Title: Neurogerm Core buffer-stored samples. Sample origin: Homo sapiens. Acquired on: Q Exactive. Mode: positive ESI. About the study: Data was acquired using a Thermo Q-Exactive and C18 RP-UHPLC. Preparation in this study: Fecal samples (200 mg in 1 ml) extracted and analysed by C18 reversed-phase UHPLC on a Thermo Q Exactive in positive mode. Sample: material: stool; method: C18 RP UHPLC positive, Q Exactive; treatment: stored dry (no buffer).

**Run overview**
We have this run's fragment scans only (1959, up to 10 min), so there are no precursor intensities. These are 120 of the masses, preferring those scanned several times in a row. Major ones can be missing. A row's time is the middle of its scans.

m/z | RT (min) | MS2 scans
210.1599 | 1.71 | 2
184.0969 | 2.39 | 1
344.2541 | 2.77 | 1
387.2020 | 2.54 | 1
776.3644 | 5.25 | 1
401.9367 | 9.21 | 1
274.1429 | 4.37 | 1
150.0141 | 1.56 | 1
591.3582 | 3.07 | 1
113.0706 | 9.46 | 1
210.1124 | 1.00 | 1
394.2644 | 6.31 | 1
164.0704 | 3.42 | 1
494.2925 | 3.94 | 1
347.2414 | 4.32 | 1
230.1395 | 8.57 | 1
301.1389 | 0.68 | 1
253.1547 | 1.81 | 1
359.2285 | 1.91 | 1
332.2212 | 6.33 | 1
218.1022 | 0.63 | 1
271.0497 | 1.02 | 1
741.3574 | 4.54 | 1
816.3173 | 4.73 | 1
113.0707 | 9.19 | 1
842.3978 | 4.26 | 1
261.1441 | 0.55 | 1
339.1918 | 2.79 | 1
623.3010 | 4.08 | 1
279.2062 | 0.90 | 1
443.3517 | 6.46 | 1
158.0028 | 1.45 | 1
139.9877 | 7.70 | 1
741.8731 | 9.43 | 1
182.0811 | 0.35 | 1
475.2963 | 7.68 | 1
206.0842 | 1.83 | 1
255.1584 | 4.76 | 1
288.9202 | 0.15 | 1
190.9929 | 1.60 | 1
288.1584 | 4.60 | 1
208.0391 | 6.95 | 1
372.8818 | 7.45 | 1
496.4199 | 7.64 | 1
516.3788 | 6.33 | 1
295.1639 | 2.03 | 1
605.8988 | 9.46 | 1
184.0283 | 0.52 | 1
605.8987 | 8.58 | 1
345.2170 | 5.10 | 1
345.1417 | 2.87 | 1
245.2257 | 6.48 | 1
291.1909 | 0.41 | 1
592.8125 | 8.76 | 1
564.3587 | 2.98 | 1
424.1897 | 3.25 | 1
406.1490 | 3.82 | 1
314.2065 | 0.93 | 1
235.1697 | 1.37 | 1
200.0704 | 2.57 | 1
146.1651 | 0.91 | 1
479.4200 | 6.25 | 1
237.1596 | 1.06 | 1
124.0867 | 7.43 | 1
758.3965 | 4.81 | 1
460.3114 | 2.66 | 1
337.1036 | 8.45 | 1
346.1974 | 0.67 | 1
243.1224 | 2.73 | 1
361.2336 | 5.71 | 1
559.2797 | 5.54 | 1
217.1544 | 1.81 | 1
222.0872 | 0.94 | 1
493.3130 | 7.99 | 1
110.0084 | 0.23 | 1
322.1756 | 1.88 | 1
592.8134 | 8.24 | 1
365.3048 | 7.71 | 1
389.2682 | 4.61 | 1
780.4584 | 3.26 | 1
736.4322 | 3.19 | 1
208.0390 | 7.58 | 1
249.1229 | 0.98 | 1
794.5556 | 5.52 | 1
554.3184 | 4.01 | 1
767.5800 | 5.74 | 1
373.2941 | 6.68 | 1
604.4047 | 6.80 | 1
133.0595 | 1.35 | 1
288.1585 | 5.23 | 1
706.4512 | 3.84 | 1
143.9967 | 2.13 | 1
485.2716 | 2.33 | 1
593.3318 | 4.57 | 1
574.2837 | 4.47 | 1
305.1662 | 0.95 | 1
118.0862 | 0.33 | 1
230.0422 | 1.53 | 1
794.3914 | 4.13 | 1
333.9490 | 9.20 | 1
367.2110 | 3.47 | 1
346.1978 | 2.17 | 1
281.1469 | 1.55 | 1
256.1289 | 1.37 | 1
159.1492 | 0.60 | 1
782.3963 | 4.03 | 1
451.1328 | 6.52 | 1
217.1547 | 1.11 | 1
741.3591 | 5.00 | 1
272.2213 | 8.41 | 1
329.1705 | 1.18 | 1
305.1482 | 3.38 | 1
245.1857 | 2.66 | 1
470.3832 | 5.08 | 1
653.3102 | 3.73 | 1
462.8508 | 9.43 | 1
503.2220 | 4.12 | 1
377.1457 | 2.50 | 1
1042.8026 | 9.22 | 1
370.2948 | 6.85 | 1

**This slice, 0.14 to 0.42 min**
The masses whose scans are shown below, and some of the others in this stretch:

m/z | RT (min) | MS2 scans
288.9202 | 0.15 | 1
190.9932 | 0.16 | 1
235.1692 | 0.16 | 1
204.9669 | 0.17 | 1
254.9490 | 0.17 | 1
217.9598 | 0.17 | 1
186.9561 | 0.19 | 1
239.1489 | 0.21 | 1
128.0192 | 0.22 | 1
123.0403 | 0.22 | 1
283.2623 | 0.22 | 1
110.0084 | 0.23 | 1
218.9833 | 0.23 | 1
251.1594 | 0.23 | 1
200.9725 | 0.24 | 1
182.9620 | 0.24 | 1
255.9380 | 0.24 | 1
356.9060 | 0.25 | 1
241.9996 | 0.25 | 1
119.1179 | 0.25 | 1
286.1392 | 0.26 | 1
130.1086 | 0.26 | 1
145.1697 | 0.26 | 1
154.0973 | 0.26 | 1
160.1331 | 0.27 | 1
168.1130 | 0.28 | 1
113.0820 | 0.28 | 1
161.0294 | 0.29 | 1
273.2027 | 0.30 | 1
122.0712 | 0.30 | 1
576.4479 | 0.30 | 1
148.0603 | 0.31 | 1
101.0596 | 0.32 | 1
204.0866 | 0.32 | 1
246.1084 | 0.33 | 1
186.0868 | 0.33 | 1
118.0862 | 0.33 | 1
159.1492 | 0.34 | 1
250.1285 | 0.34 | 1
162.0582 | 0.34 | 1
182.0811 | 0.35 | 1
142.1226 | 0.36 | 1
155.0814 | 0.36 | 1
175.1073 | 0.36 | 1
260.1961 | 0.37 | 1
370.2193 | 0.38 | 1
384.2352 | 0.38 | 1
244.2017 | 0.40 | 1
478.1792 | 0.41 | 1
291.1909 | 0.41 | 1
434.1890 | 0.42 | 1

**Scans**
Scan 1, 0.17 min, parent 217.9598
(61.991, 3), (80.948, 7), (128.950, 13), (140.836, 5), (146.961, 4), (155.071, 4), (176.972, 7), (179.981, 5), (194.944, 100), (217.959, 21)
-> Reads as inorganic or metal-containing ion. Estimated probability 0.80.

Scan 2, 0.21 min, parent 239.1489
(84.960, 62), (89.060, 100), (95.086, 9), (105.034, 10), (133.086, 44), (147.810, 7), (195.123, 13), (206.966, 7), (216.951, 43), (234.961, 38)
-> Likely pentaethylene glycol, OCCOCCOCCOCCOCCO or a close isomer (C10H22O6, [M+H]+). Estimated probability 0.82. Likely class: Organooxygen compounds.
Peak assignments: 89.060 = C4H9O2+ loss of C6H14O4 | 95.086 = C7H11+ | 105.034 = C7H5O+ | 133.086 = C6H13O3+ loss of C4H10O3 | 195.123 = C8H19O5+ loss of C2H4O
Candidates for C10H22O6 [M+H]+, with the chance of each: pentaethylene glycol, OCCOCCOCCOCCOCCO 0.48 | other 0.52

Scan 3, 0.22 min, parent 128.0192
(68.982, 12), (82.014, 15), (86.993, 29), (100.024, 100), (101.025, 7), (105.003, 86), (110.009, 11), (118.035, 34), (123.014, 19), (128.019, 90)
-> Reads as magnesium adduct ion (MgC3H6NO3+). Estimated probability 0.73.

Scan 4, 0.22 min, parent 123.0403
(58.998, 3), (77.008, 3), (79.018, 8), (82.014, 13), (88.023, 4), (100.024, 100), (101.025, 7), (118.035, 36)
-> Reads as magnesium adduct ion (MgC4H7N2O+). Estimated probability 0.89.

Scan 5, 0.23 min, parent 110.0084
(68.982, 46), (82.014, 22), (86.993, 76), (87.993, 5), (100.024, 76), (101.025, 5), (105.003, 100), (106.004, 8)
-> Reads as magnesium adduct ion (MgC3H4NO2+). Estimated probability 0.96.

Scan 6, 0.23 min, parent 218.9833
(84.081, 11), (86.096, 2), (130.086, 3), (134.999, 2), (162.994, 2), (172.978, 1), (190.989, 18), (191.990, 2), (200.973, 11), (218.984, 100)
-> Ion formula probably C7H4N2NaO3S+. The call may need more than this one scan. Estimated probability 0.69.
Peak assignments: 134.999 = C4H4N2NaS+ loss of C3O3 | 162.994 = C5H4N2NaOS+ loss of C2O2 | 190.989 = C6H4N2NaO2S+ loss of CO | 218.984 = C7H4N2NaO3S+ (precursor)

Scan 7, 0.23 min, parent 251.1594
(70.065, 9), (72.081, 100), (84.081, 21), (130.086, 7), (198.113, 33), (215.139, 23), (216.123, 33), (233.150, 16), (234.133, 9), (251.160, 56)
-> C10H23N2O5+; most likely C10H22N2O5 as [M+H]+. No structure assigned. Estimated probability 1.00. Likely class: Organooxygen compounds.
Peak assignments: 70.065 = C4H8N+ loss of C6H15NO5 | 72.081 = C4H10N+ loss of C6H13NO5 | 84.081 = C5H10N+ loss of C5H13NO5 | 130.086 = C6H12NO2+ loss of C4H11NO3 | 198.113 = C10H16NO3+ loss of 2 H2O + NH3 | 215.139 = C10H19N2O3+ loss of 2 H2O | 216.123 = C10H18NO4+ loss of H2O + NH3 | 233.150 = C10H21N2O4+ loss of H2O | 234.133 = C10H20NO5+ loss of NH3 | 251.160 = C10H23N2O5+ (precursor)
Candidates for C10H22N2O5 [M+H]+, with the chance of each: NCCCCNCC(=O)C(O)C(O)C(O)CO (in silico) 0.05 | NCCCCNC1C(O)OC(CO)C(O)C1O (in silico) 0.04 | NCCCCNCC1(O)OC(CO)C(O)C1O (in silico) 0.04 | NCCCCNC(C=O)C(O)C(O)C(O)CO (in silico) 0.03 | other 0.84

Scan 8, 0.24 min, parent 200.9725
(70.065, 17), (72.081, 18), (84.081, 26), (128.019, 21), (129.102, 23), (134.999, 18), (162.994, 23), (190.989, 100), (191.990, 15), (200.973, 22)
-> Reads as inorganic or metal-containing ion. A better scan would help confirm this. Estimated probability 0.72.

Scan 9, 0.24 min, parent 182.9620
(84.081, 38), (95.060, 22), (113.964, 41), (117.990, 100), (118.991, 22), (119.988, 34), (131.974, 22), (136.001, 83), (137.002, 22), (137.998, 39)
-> No confident formula. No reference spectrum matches.

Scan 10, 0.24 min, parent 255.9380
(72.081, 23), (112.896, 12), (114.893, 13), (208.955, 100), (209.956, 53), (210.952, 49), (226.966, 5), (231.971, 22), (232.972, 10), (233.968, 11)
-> Reads as inorganic or metal-containing ion. Estimated probability 0.65.

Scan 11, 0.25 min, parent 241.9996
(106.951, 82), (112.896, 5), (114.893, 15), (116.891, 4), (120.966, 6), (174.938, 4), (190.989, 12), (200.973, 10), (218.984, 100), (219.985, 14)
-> Reads as inorganic or metal-containing ion. Estimated probability 0.80.

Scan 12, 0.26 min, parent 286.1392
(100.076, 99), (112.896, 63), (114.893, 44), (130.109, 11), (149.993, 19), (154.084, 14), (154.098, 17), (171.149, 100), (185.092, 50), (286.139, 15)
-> Ion formula probably C12H20N3O5+. Estimated probability 0.53.
Peak assignments: 100.076 = C5H10NO+ loss of C7H10N2O4 | 154.098 = C7H12N3O+ loss of C5H8O4 | 171.149 = C9H19N2O+ loss of C3HNO4 | 185.092 = C8H13N2O3+ loss of C4H7NO2 | 286.139 = C12H20N3O5+ (precursor)

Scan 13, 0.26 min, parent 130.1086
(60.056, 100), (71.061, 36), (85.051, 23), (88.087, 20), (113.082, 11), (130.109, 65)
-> Composition C4H12N5+; not identified further. Estimated probability 1.00. Likely class: Organonitrogen compounds.
Peak assignments: 71.061 = C3H7N2+ loss of CH5N3 | 88.087 = C3H10N3+ loss of CH2N2 | 113.082 = C4H9N4+ loss of NH3 | 130.109 = C4H12N5+ (precursor)

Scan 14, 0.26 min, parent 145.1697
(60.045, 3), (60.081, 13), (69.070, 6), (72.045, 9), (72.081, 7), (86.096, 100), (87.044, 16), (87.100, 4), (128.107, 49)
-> Composition C8H21N2+; not identified further. Estimated probability 0.99. Likely class: Organonitrogen compounds.
Peak assignments: 60.081 = C3H10N+ loss of C5H11N | 69.070 = C5H9+ | 72.081 = C4H10N+ loss of C4H11N | 86.096 = C5H12N+ loss of C3H9N
Candidates for C8H21N2 [M]+, with the chance of each: C[N+](C)(C)CCCCCN 0.45 | other 0.55

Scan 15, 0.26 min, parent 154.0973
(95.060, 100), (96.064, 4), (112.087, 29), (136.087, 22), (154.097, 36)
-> Composition C7H12N3O+; not identified further. Estimated probability 1.00.
Peak assignments: 95.060 = C5H7N2+ loss of C2H5NO | 112.087 = C5H10N3+ loss of C2H2O | 136.087 = C7H10N3+ loss of H2O | 154.097 = C7H12N3O+ (precursor)

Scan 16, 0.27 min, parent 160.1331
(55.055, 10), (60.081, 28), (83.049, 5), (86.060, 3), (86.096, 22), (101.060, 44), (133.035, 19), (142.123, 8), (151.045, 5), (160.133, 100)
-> Composition C8H18NO2+; not identified further. Estimated probability 1.00.
Peak assignments: 55.055 = C4H7+ loss of C4H11NO2 | 60.081 = C3H10N+ loss of C5H8O2 | 83.049 = C5H7O+ | 86.060 = C4H8NO+ loss of C4H10O | 86.096 = C5H12N+ loss of C3H6O2 | 101.060 = C5H9O2+ loss of C3H9N | 142.123 = C8H16NO+ loss of H2O | 160.133 = C8H18NO2+ (precursor)

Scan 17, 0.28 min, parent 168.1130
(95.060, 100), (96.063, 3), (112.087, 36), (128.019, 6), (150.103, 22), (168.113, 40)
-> C8H14N3O+; most likely C8H13N3O as [M+H]+. No structure assigned. Estimated probability 0.99. Likely class: Azoles.
Peak assignments: 95.060 = C5H7N2+ loss of C3H7NO | 112.087 = C5H10N3+ loss of C3H4O | 150.103 = C8H12N3+ loss of H2O | 168.113 = C8H14N3O+ (precursor)
Candidates for C8H13N3O [M+H]+, with the chance of each: N-[2-(1H-imidazol-5-yl)ethyl]propanamide, CCC(=O)NCCc1cnc[nH]1 (in silico) 0.17 | other 0.83

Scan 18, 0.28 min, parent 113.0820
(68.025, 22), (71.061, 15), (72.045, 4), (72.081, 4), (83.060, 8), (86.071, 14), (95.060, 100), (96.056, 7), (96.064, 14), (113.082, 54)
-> C4H9N4+; most likely C4H8N4 as [M+H]+. No structure assigned.

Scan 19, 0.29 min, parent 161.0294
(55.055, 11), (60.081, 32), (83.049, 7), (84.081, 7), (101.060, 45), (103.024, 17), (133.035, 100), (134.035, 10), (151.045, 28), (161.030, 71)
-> Reads as magnesium adduct ion (MgC4H9O5+). Estimated probability 0.94.

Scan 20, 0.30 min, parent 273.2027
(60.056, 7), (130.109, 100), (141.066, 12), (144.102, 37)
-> No confident formula. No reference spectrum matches.

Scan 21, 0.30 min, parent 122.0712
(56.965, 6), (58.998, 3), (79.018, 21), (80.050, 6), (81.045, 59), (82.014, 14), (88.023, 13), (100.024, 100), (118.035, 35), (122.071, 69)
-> Composition C6H8N3+; not identified further. May be an in-source fragment. Much of the strong signal is not assigned to this ion.

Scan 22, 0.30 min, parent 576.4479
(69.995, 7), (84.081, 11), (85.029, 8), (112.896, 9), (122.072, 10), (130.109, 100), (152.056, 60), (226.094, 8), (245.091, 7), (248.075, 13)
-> Low-mass fragments fit 85.029 C4H5O2+, 84.081 C5H10N+. No confident formula. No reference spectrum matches.

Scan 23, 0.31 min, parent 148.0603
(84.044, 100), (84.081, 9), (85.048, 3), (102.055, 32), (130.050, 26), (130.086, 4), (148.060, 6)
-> [M+H]+ of glutamic acid (C5H9NO4); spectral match. NC(CCC(=O)O)C(=O)O. Compound class: Organic acids and derivatives > Carboxylic acids and derivatives.
Peak assignments: 84.044 = C4H6NO+ loss of CH2O2 + H2O | 102.055 = C4H8NO2+ loss of CH2O2 | 130.050 = C5H8NO3+ loss of H2O | 148.060 = C5H10NO4+ (precursor)

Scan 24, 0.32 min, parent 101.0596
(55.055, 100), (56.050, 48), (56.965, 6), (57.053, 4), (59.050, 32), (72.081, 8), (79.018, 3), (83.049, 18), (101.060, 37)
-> C5H9O2+; most likely C5H8O2 as [M+H]+. No structure assigned. Estimated probability 0.98.
Peak assignments: 55.055 = C4H7+ loss of CH2O2 | 59.050 = C3H7O+ loss of C2H2O | 83.049 = C5H7O+ loss of H2O | 101.060 = C5H9O2+ (precursor)
Candidates for C5H8O2 [M+H]+, with the chance of each: 5-valerolactone, O=C1CCCCO1 0.25 | 4-pentenoic acid, C=CCCC(=O)O 0.05 | Gamma-Valerolactone, CC1CCC(=O)O1 0.05 | Glutaraldehyde, O=CCCCC=O 0.03 | other 0.62

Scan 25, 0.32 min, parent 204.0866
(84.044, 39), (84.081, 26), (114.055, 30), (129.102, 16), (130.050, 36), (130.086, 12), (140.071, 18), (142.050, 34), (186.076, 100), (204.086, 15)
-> C8H14NO5+; most likely C8H13NO5 as [M+H]+. No structure assigned. Estimated probability 0.85. Likely class: Carboxylic acids and derivatives.
Peak assignments: 84.044 = C4H6NO+ loss of C4H8O4 | 84.081 = C5H10N+ loss of C3H4O5 | 114.055 = C5H8NO2+ loss of C3H6O3 | 130.050 = C5H8NO3+ loss of C3H6O2 | 130.086 = C6H12NO2+ loss of C2H2O3 | 140.071 = C7H10NO2+ loss of CH2O2 + H2O | 142.050 = C6H8NO3+ loss of C2H6O2 | 186.076 = C8H12NO4+ loss of H2O | 204.086 = C8H14NO5+ (precursor)

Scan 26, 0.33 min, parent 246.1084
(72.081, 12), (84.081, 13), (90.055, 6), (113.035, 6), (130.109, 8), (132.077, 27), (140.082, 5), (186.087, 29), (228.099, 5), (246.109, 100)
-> Composition C9H16N3O5+; not identified further. Estimated probability 0.97.
Peak assignments: 72.081 = C4H10N+ loss of C5H6N2O5 | 84.081 = C5H10N+ loss of C4H6N2O5 | 90.055 = C3H8NO2+ loss of C6H8N2O3 | 113.035 = C4H5N2O2+ loss of C5H11NO3 | 132.077 = C4H10N3O2+ loss of C5H6O3 | 140.082 = C6H10N3O+ loss of C3H6O4 | 186.087 = C7H12N3O3+ loss of C2H4O2 | 246.109 = C9H16N3O5+ (precursor)

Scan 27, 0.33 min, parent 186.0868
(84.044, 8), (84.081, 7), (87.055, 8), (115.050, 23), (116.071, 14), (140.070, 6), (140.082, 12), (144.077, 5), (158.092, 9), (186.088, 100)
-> Ion formula probably C7H12N3O3+. Estimated probability 0.81.
Peak assignments: 84.044 = C4H6NO+ loss of C3H6N2O2 | 84.081 = C5H10N+ loss of C2H2N2O3 | 87.055 = C3H7N2O+ loss of C4H5NO2 | 115.050 = C4H7N2O2+ loss of C3H5NO | 116.071 = C5H10NO2+ loss of C2H2N2O | 140.082 = C6H10N3O+ loss of CH2O2 | 144.077 = C5H10N3O2+ loss of C2H2O | 158.092 = C6H12N3O2+ loss of CO | 186.088 = C7H12N3O3+ (precursor)

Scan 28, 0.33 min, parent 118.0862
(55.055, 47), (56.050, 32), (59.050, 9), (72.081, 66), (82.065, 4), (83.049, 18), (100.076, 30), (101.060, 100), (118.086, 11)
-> Appears at about the same time as scan 24, and the two masses fit one molecule, C5H8O2, as [M+H]+ there and [M+NH4]+ here. That would make the ion C5H12NO2+.
Peak assignments: 55.055 = C4H7+ loss of CH5NO2 | 56.050 = C3H6N+ loss of C2H6O2 | 59.050 = C3H7O+ loss of C2H5NO | 72.081 = C4H10N+ loss of CH2O2 | 82.065 = C5H8N+ loss of 2 H2O | 83.049 = C5H7O+ loss of H2O + NH3 | 100.076 = C5H10NO+ loss of H2O | 101.060 = C5H9O2+ loss of NH3 | 118.086 = C5H12NO2+ (precursor)

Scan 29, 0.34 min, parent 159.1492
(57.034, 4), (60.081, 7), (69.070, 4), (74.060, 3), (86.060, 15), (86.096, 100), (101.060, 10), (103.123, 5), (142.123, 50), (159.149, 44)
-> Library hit: C3:0 Cadaverine; C8H18N2O; [M+H]+; CCC(=O)NCCCCCN.
Peak assignments: 57.034 = C3H5O+ loss of C5H14N2 | 60.081 = C3H10N+ loss of C5H9NO | 69.070 = C5H9+ loss of C3H10N2O | 74.060 = C3H8NO+ loss of C5H11N | 86.060 = C4H8NO+ loss of C4H11N | 86.096 = C5H12N+ loss of C3H7NO | 103.123 = C5H15N2+ loss of C3H4O | 142.123 = C8H16NO+ loss of NH3 | 159.149 = C8H19N2O+ (precursor)

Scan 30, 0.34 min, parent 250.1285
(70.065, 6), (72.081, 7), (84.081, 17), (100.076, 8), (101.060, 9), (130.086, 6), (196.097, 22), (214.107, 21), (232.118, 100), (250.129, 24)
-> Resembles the [M+H]+ spectrum of a known compound (CC(CO)NC(C=O)C(O)C(O)C(O)CO, m/z 238.1285); the precursor differs by +C. Ion C10H20NO6+, neutral C10H19NO6. Treat the relationship as a lead only.
Peak assignments: 70.065 = C4H8N+ loss of C6H12O6 | 84.081 = C5H10N+ loss of C5H10O6 | 100.076 = C5H10NO+ loss of C5H10O5 | 130.086 = C6H12NO2+ loss of C4H8O4 | 196.097 = C10H14NO3+ loss of 3 H2O | 214.107 = C10H16NO4+ loss of 2 H2O | 232.118 = C10H18NO5+ loss of H2O | 250.129 = C10H20NO6+ (precursor)

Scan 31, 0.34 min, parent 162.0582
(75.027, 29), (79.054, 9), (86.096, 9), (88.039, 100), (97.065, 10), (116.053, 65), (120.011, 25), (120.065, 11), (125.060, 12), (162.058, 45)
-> C6H12NO2S+; most likely C6H11NO2S as [M+H]+. No structure assigned. Estimated probability 0.71. Likely class: Carboxylic acids and derivatives.
Peak assignments: 75.027 = C3H7S+ loss of C3H5NO2 | 79.054 = C6H7+ | 86.096 = C5H12N+ loss of CO2S | 88.039 = C3H6NO2+ loss of C3H6S | 97.065 = C6H9O+ loss of H3NOS | 116.053 = C5H10NS+ loss of CH2O2 | 120.011 = C3H6NO2S+ loss of C3H6 | 162.058 = C6H12NO2S+ (precursor)

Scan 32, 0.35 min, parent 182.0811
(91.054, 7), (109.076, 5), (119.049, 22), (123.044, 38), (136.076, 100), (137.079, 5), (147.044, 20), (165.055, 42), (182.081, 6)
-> Putatively Tyrosine (C9H11NO3, [M+H]+): c1cc(CC(N)C(=O)O)ccc1O. Belongs to Organic acids and derivatives / Carboxylic acids and derivatives.
Peak assignments: 91.054 = C7H7+ loss of C2H5NO3 | 119.049 = C8H7O+ loss of CH5NO2 | 123.044 = C7H7O2+ loss of C2H5NO | 136.076 = C8H10NO+ loss of CH2O2 | 147.044 = C9H7O2+ loss of H2O + NH3 | 165.055 = C9H9O3+ loss of NH3 | 182.081 = C9H12NO3+ (precursor)

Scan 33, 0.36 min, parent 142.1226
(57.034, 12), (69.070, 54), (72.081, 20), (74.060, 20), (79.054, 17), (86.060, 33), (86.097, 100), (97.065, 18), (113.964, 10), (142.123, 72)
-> Elutes with scan 29, and the two masses fit one molecule, C8H18N2O, as [M+H]+ there and [M+H-NH3]+ here. The ion is then C8H16NO+.
Peak assignments: 57.034 = C3H5O+ loss of C5H11N | 69.070 = C5H9+ loss of C3H7NO | 72.081 = C4H10N+ loss of C4H6O | 74.060 = C3H8NO+ loss of C5H8 | 79.054 = C6H7+ | 86.060 = C4H8NO+ loss of C4H8 | 86.097 = C5H12N+ loss of C3H4O | 97.065 = C6H9O+ loss of C2H7N | 142.123 = C8H16NO+ (precursor)

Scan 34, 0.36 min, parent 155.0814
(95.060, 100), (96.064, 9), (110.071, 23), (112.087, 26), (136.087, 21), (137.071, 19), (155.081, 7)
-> C7H11N2O2+; most likely C7H10N2O2 as [M+H]+. No structure assigned. Estimated probability 0.97.
Peak assignments: 95.060 = C5H7N2+ loss of C2H4O2 | 137.071 = C7H9N2O+ loss of H2O | 155.081 = C7H11N2O2+ (precursor)

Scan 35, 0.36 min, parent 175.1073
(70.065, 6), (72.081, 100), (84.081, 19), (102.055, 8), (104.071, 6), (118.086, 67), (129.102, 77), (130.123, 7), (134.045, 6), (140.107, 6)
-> C7H14N2O3, seen as [M+H]+. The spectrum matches Gly-Val, CC(C)C(NC(=O)CN)C(=O)O (MSI level 2). Class: Carboxylic acids and derivatives.
Peak assignments: 70.065 = C4H8N+ loss of C3H7NO3 | 72.081 = C4H10N+ valine immonium | 84.081 = C5H10N+ loss of C2H5NO3 | 104.071 = C4H10NO2+ loss of C3H5NO | 118.086 = C5H12NO2+ loss of C2H3NO | 129.102 = C6H13N2O+ loss of CH2O2

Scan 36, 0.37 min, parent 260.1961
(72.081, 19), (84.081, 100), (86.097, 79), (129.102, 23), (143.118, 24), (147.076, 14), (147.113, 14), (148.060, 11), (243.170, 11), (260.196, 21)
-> C12H26N3O3+; most likely C12H25N3O3 as [M+H]+. No structure assigned. Estimated probability 0.96. Likely class: Carboxylic acids and derivatives.
Peak assignments: 72.081 = C4H10N+ loss of C8H16N2O3 | 84.081 = C5H10N+ loss of C7H16N2O3 | 86.097 = C5H12N+ loss of C7H14N2O3 | 129.102 = C6H13N2O+ loss of C6H13NO2 | 143.118 = C7H15N2O+ loss of C5H11NO2 | 147.076 = C5H11N2O3+ loss of C7H15N | 147.113 = C6H15N2O2+ loss of C6H11NO | 243.170 = C12H23N2O3+ loss of NH3 | 260.196 = C12H26N3O3+ (precursor)
Candidates for C12H25N3O3 [M+H]+, with the chance of each: isoleucyl-lysine, CCC(C)C(N)C(=O)NC(CCCCN)C(=O)O 0.17 | leucyllysine, CC(C)CC(N)C(=O)NC(CCCCN)C(=O)O 0.10 | H-Lys-Leu-OH, CC(C)CC(NC(=O)C(N)CCCCN)C(=O)O 0.04 | Lysyl-Isoleucine, CCC(C)C(NC(=O)C(N)CCCCN)C(=O)O 0.04 | other 0.65

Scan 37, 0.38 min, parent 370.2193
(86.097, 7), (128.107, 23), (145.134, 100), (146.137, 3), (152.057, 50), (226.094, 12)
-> Low-mass fragments fit 145.134 C7H17N2O+, 128.107 C7H14NO+, 86.097 C5H12N+. No confident formula. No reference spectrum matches.

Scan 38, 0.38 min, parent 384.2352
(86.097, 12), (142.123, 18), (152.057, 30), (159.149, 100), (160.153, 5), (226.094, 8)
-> Low-mass fragments fit 159.149 C8H19N2O+, 142.123 C8H16NO+, 86.097 C5H12N+. No confident formula. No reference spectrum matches.

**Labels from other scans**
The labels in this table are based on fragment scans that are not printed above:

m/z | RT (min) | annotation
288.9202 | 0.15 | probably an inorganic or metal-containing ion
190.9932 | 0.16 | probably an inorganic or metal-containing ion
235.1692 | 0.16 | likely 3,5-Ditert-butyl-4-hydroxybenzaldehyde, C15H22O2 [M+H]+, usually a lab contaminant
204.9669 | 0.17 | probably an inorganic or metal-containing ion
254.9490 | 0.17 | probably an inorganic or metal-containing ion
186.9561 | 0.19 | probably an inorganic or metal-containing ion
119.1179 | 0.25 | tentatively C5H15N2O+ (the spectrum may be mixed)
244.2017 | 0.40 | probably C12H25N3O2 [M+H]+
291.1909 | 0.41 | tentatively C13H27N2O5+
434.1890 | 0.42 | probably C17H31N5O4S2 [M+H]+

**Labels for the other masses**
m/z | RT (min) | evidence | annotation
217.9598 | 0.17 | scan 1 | probably an inorganic or metal-containing ion
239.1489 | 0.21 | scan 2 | likely pentaethylene glycol or an isomer, C10H22O6 [M+H]+, usually a lab contaminant
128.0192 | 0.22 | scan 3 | probably a magnesium adduct ion
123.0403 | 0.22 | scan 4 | probably a magnesium adduct ion
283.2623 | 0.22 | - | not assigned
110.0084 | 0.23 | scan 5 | probably a magnesium adduct ion
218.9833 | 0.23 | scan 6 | tentatively C7H4N2NaO3S+
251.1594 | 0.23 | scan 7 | probably C10H22N2O5 [M+H]+
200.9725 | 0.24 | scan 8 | probably an inorganic or metal-containing ion
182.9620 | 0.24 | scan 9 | not assigned
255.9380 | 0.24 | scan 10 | probably an inorganic or metal-containing ion
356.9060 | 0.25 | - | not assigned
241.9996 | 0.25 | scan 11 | probably an inorganic or metal-containing ion
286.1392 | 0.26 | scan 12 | tentatively C12H20N3O5+
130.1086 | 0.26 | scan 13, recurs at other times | C4H12N5+ (perhaps background, or a peak's tail)
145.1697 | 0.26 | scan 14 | C8H21N2+
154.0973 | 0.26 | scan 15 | C7H12N3O+
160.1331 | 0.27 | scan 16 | C8H18NO2+
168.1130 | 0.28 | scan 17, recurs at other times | probably C8H13N3O [M+H]+ (perhaps background, or a peak's tail)
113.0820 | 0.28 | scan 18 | probably C4H8N4 [M+H]+
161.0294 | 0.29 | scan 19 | probably a magnesium adduct ion
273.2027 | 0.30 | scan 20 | not assigned
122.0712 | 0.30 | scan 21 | probably C6H8N3+ (the spectrum may be mixed)
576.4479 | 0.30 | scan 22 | not assigned
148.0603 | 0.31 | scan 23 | putatively glutamic acid, C5H9NO4 [M+H]+
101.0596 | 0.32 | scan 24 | probably C5H8O2 [M+H]+
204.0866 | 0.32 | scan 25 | probably C8H13NO5 [M+H]+
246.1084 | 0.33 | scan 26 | C9H16N3O5+
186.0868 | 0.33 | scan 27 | tentatively C7H12N3O3+
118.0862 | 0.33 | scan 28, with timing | probably [M+NH4]+ of the molecule that gives 101.0596 (C5H8O2)
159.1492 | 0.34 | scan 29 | putatively C3:0 Cadaverine, C8H18N2O [M+H]+
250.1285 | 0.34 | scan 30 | probably C10H19NO6 [M+H]+
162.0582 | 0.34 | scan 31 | probably C6H11NO2S [M+H]+
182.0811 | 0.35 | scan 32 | putatively Tyrosine, C9H11NO3 [M+H]+
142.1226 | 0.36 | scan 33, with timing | probably [M+H-NH3]+ of the molecule that gives 159.1492 (putatively C3:0 Cadaverine)
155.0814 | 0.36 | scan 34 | probably C7H10N2O2 [M+H]+
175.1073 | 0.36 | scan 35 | putatively Gly-Val, C7H14N2O3 [M+H]+
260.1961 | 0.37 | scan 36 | probably C12H25N3O3 [M+H]+
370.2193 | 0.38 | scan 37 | not assigned
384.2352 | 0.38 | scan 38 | not assigned
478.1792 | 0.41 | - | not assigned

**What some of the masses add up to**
- At 0.32 min, 2 masses probably come from one molecule, C5H8O2: 101.0596 [M+H]+ and 118.0862 [M+NH4]+.
- At 0.34 min, 2 masses probably come from one molecule, putatively C3:0 Cadaverine (C8H18N2O): 159.1492 [M+H]+ and 142.1226 [M+H-NH3]+.